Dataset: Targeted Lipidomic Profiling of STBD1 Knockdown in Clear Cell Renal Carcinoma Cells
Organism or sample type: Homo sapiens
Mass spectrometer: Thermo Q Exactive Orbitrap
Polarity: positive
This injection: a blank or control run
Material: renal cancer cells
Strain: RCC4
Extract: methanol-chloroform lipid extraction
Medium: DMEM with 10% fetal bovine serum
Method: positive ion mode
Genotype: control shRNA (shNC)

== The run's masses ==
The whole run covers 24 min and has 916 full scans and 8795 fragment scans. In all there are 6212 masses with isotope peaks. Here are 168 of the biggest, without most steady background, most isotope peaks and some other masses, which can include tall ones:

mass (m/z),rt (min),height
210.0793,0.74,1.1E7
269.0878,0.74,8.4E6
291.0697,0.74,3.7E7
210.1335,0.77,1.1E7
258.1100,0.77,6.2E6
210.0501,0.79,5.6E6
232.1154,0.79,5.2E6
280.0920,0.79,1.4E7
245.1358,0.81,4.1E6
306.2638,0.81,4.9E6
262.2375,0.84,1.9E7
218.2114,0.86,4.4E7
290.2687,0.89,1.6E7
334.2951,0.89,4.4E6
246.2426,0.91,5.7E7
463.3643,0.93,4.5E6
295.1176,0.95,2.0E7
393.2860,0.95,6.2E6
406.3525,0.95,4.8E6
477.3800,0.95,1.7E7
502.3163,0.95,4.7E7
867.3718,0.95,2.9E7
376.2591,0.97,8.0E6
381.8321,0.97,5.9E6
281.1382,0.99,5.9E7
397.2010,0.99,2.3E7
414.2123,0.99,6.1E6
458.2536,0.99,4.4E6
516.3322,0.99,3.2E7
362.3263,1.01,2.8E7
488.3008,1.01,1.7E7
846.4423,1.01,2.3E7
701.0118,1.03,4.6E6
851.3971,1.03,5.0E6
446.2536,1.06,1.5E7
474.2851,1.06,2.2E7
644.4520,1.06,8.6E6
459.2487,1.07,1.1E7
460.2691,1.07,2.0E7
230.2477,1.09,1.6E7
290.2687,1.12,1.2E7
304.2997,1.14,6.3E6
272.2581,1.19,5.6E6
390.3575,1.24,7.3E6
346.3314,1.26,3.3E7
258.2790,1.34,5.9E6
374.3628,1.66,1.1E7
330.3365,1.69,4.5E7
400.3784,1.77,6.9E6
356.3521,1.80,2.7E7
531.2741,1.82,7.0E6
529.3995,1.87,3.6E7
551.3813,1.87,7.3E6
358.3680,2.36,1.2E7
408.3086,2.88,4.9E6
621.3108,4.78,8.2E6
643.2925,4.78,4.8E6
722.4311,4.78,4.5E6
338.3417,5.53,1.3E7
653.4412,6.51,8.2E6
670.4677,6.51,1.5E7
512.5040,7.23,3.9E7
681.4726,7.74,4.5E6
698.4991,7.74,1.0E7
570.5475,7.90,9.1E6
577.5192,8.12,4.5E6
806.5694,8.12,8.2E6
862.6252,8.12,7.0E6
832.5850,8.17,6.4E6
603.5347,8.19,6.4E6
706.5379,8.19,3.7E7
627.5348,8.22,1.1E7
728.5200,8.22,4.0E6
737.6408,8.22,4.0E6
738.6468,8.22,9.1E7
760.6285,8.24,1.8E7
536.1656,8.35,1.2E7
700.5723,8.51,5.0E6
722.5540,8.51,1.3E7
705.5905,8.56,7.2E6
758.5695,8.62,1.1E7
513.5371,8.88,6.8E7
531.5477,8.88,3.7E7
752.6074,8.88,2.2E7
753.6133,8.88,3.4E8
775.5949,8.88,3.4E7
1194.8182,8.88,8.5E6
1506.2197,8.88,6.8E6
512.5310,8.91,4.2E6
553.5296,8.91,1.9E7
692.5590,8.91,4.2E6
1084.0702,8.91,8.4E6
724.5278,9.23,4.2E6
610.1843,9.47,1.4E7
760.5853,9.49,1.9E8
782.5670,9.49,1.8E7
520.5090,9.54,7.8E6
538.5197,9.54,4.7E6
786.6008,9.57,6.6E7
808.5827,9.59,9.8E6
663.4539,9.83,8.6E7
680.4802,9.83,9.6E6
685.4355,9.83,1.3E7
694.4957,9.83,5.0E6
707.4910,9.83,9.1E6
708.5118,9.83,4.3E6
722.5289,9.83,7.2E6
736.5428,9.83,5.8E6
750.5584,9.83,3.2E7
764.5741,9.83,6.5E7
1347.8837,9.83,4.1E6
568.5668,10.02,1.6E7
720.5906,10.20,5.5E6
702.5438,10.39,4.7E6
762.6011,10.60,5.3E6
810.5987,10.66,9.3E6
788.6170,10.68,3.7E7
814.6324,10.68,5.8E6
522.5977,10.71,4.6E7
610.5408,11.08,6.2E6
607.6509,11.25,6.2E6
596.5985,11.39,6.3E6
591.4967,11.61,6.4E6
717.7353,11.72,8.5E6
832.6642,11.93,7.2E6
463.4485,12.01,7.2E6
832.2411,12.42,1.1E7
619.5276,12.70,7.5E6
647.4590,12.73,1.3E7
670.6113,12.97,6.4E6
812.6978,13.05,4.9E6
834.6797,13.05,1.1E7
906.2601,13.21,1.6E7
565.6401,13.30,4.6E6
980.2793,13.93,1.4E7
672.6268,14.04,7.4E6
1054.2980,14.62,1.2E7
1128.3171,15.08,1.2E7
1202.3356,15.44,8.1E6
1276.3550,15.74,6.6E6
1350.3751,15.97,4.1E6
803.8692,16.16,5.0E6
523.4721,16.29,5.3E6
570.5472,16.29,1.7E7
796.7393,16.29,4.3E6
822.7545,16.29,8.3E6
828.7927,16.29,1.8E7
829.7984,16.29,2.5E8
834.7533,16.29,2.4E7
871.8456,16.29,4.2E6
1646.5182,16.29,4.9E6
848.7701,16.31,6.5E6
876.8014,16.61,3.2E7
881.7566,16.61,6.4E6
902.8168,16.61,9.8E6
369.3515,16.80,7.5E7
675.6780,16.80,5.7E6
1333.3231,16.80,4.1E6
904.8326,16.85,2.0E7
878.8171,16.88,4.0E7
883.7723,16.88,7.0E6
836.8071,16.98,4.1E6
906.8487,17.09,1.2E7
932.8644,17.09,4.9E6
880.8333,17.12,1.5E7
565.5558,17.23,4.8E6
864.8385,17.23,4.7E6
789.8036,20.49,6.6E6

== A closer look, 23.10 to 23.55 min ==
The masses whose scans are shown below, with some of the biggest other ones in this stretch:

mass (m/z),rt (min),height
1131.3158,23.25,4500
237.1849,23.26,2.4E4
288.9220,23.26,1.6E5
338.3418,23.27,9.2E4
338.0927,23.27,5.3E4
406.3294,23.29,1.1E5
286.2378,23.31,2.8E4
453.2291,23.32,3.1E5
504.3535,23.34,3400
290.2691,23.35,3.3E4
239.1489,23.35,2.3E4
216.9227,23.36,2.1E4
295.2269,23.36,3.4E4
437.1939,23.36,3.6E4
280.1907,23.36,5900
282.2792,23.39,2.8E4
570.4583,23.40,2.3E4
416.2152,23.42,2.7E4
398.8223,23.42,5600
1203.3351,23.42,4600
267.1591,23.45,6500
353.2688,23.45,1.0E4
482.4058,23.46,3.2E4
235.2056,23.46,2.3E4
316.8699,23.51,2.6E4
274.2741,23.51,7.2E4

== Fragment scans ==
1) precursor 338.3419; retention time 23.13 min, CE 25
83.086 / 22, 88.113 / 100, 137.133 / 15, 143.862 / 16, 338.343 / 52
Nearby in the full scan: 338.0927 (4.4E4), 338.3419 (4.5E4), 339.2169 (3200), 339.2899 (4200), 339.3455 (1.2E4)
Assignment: The ion is C22H44NO+. Estimated probability 0.98.
Fragment ions:
- 83.086: C6H11+
- 88.113: C5H14N+
- 137.133: C10H17+
- 338.343: C22H44NO+ precursor
Ranked candidates for C22H43NO [M+H]+:
- N-pentylheptadec-9-enamide, CCCCCCCC=CCCCCCCCC(=O)NCCCCC: 0.40
- something else: 0.60

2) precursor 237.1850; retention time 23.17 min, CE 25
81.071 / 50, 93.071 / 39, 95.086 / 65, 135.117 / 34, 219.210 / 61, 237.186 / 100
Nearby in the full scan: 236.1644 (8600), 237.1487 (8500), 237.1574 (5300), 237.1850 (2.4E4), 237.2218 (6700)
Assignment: The ion is C15H25O2+. Estimated probability 1.00.
Fragment ions:
- 81.071: C6H9+
- 93.071: C7H9+
- 95.086: C7H11+
- 135.117: C10H15+
- 237.186: C15H25O2+ precursor
Ranked candidates for C15H24O2 [M+H]+:
- Latia luciferin, CC(=COC=O)CCC1=C(C)CCCC1(C)C: 0.24
- something else: 0.76

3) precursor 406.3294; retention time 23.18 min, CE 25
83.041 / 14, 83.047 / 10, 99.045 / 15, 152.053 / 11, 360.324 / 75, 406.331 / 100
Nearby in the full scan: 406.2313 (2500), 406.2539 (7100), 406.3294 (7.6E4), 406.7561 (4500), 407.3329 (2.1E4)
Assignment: Ion formula probably C23H45NNaO3+.

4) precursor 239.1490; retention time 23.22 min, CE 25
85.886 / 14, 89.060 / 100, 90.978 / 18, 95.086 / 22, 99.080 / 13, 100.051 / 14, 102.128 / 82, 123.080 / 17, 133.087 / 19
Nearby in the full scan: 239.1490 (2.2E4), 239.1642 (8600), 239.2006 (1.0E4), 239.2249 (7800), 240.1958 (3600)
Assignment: [M+H]+ of C10H22O6; best candidate, uncertain: pentaethylene glycol, OCCOCCOCCOCCOCCO. Estimated probability 0.66. The spectrum may be mixed.
Fragment ions:
- 89.060: C4H9O2+
- 95.086: C7H11+
- 99.080: C6H11O+
- 133.087: C6H13O3+
Ranked candidates for C10H22O6 [M+H]+:
- pentaethylene glycol, OCCOCCOCCOCCOCCO: 0.66
- something else: 0.34

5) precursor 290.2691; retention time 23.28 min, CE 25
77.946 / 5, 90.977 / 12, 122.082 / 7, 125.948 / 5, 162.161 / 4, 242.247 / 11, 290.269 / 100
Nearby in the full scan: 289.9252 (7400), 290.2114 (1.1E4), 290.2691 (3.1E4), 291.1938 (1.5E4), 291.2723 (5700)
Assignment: Ion formula probably C16H36NO3+. A better scan would help confirm this.

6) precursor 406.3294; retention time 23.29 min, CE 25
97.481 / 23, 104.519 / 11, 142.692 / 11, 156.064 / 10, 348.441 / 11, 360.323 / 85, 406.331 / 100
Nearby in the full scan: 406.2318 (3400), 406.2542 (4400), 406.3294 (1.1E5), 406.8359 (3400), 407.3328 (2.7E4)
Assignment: Ion formula probably C23H45NNaO3+. A better scan would help confirm this.

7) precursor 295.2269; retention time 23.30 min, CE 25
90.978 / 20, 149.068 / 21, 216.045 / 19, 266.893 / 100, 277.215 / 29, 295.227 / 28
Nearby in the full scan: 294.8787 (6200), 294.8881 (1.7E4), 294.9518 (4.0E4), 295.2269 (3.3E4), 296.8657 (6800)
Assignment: Ion formula probably C18H31O3+. A better scan would help confirm this. Some main peaks are unassigned, so the spectrum may be mixed. The spectrum may be mixed.

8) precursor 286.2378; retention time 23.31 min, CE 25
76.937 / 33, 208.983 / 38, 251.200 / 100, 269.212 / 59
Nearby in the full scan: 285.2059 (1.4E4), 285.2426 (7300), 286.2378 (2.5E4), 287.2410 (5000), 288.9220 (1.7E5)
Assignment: Ion formula probably C16H32NO3+.

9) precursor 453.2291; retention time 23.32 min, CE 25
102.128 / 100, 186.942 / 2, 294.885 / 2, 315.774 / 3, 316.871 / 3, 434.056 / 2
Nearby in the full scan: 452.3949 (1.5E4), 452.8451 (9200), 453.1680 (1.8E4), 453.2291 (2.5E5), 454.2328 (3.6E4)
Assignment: Small ions: 102.128 C6H16N+. Candidate ion formulas, none certain: C28H29N4O2+, score 0.27. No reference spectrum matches.

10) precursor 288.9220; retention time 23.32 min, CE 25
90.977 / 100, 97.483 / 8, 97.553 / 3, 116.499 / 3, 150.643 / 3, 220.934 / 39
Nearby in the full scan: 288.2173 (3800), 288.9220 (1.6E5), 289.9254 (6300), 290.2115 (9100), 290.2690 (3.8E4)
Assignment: Reads as inorganic or metal-containing ion. A better scan would help confirm this. Estimated probability 0.78.

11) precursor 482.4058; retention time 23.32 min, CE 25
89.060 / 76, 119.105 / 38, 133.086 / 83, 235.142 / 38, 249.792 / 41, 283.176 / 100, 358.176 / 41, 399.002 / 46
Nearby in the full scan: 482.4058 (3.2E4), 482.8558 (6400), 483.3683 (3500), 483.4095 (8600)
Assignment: The ion is C25H56NO7+. Estimated probability 0.96. Likely class: Organooxygen compounds. A better scan would help confirm this.
Fragment ions:
- 283.176: C12H27O7+

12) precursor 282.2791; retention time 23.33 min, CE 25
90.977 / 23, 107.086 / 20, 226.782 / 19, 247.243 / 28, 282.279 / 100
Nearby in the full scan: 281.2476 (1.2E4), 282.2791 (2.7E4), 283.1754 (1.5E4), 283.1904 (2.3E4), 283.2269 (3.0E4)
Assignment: The ion is C18H36NO+. Estimated probability 0.94.
Fragment ions:
- 107.086: C8H11+
- 247.243: C18H31+
- 282.279: C18H36NO+ precursor

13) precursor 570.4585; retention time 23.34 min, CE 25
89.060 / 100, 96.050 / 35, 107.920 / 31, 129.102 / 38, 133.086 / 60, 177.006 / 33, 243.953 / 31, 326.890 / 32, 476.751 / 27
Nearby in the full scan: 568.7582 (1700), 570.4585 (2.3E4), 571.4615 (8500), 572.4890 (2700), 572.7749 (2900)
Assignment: Ion formula probably C29H64NO9+. A better scan would help confirm this.

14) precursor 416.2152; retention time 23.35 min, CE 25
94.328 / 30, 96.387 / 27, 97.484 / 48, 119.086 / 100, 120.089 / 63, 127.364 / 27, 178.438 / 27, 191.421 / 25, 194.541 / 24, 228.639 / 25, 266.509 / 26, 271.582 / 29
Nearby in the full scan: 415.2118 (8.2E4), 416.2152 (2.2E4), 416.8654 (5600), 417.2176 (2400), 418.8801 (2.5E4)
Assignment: Ion formula probably C24H31O6+. The selected precursor is its M+1 isotope peak.

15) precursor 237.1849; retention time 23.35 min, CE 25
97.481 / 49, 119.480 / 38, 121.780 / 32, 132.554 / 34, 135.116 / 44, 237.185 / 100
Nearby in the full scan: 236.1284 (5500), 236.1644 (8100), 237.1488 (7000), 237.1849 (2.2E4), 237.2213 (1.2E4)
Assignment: The ion is C15H25O2+. A better scan would help confirm this. The spectrum may be mixed.

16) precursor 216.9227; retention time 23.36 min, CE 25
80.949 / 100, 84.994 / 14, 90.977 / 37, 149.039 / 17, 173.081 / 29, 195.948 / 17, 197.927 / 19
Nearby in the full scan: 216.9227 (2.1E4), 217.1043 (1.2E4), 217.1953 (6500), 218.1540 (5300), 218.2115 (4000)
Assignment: Reads as salt cluster ion (C2H2O4ClNa4+). Estimated probability 0.97. The spectrum may be mixed.

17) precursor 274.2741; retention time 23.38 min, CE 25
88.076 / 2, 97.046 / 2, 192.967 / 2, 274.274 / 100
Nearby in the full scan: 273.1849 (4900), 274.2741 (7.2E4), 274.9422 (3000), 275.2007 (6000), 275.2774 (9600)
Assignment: The ion is C16H36NO2+.

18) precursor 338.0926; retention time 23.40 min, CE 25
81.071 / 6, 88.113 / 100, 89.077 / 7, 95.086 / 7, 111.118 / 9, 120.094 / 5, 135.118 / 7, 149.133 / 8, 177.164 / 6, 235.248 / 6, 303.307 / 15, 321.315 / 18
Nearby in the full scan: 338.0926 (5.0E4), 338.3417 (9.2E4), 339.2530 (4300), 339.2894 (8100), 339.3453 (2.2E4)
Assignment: Small ions: 135.118 C10H15+, 111.118 C8H15+, 95.086 C7H11+, 88.113 C5H14N+, 81.071 C6H9+. No formula scored well. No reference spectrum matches. The spectrum may be mixed.

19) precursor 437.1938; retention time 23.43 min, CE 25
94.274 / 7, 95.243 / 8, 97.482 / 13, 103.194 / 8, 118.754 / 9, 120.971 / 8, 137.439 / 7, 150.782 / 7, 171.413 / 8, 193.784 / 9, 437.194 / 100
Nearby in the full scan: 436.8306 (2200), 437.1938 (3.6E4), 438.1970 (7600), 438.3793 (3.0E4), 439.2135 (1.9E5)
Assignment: Ion formula probably C24H30NaO6+. Another ion of the same compound would help confirm this.

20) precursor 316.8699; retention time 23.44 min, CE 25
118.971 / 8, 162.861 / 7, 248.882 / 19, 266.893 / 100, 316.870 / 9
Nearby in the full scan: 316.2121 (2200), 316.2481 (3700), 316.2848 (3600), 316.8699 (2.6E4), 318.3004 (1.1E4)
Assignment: Reads as inorganic or metal-containing ion. Estimated probability 0.65.

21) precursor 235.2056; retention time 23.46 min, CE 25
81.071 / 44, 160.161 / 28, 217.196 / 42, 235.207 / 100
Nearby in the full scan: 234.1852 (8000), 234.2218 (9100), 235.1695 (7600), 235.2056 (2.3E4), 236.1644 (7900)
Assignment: The ion is C16H27O+. Estimated probability 0.94.
Fragment ions:
- 81.071: C6H9+
- 217.196: C16H25+
- 235.207: C16H27O+ precursor
Ranked candidates for C16H26O [M+H]+:
- C=C1C2CC(CC2C2CCCC(O)C2)C1(C)C: 0.24
- 2-(cyclohepten-1-yl)-1-cyclohept-3-en-1-ylethanol, OC(CC1=CCCCCC1)C1CC=CCCC1: 0.12
- CC12CCCC3CC1C1(CCCC1)C(O)C32C: 0.04
- something else: 0.60

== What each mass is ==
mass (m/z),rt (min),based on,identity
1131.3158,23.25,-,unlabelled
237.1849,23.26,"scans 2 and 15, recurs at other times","C15H25O2+ (perhaps background, or a peak's tail)"
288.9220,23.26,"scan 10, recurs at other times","probably an inorganic or metal-containing ion (perhaps background, or a peak's tail)"
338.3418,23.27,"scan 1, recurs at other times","C22H44NO+ (perhaps background, or a peak's tail)"
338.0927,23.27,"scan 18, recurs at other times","unlabelled (perhaps background, or a peak's tail)"
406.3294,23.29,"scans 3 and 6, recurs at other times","tentatively C23H45NNaO3+ (perhaps background, or a peak's tail)"
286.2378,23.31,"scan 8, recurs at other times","tentatively C16H32NO3+ (perhaps background, or a peak's tail)"
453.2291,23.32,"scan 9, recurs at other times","unlabelled (perhaps background, or a peak's tail)"
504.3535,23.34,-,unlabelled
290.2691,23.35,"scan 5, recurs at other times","tentatively C16H36NO3+ (perhaps background, or a peak's tail)"
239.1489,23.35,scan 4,"tentatively pentaethylene glycol, C10H22O6 [M+H]+ (the spectrum may be mixed), usually a lab contaminant"
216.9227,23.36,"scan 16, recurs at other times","probably a salt cluster ion (perhaps background, or a peak's tail)"
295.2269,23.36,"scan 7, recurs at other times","tentatively C18H31O3+ (the spectrum may be mixed) (perhaps background, or a peak's tail)"
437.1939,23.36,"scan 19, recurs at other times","tentatively C24H30NaO6+ (perhaps background, or a peak's tail)"
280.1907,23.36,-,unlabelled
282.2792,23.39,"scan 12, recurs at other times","C18H36NO+ (perhaps background, or a peak's tail)"
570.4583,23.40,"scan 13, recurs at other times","tentatively C29H64NO9+ (perhaps background, or a peak's tail)"
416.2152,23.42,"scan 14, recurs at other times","perhaps an isotope peak of C24H31O6+ (perhaps background, or a peak's tail)"
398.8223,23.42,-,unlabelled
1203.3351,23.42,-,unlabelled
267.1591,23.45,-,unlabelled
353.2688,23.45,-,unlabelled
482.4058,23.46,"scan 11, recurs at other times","probably C25H56NO7+ (perhaps background, or a peak's tail)"
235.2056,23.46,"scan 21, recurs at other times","C16H27O+ (perhaps background, or a peak's tail)"
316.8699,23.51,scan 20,probably an inorganic or metal-containing ion
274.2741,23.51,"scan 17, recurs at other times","probably C16H36NO2+ (perhaps background, or a peak's tail)"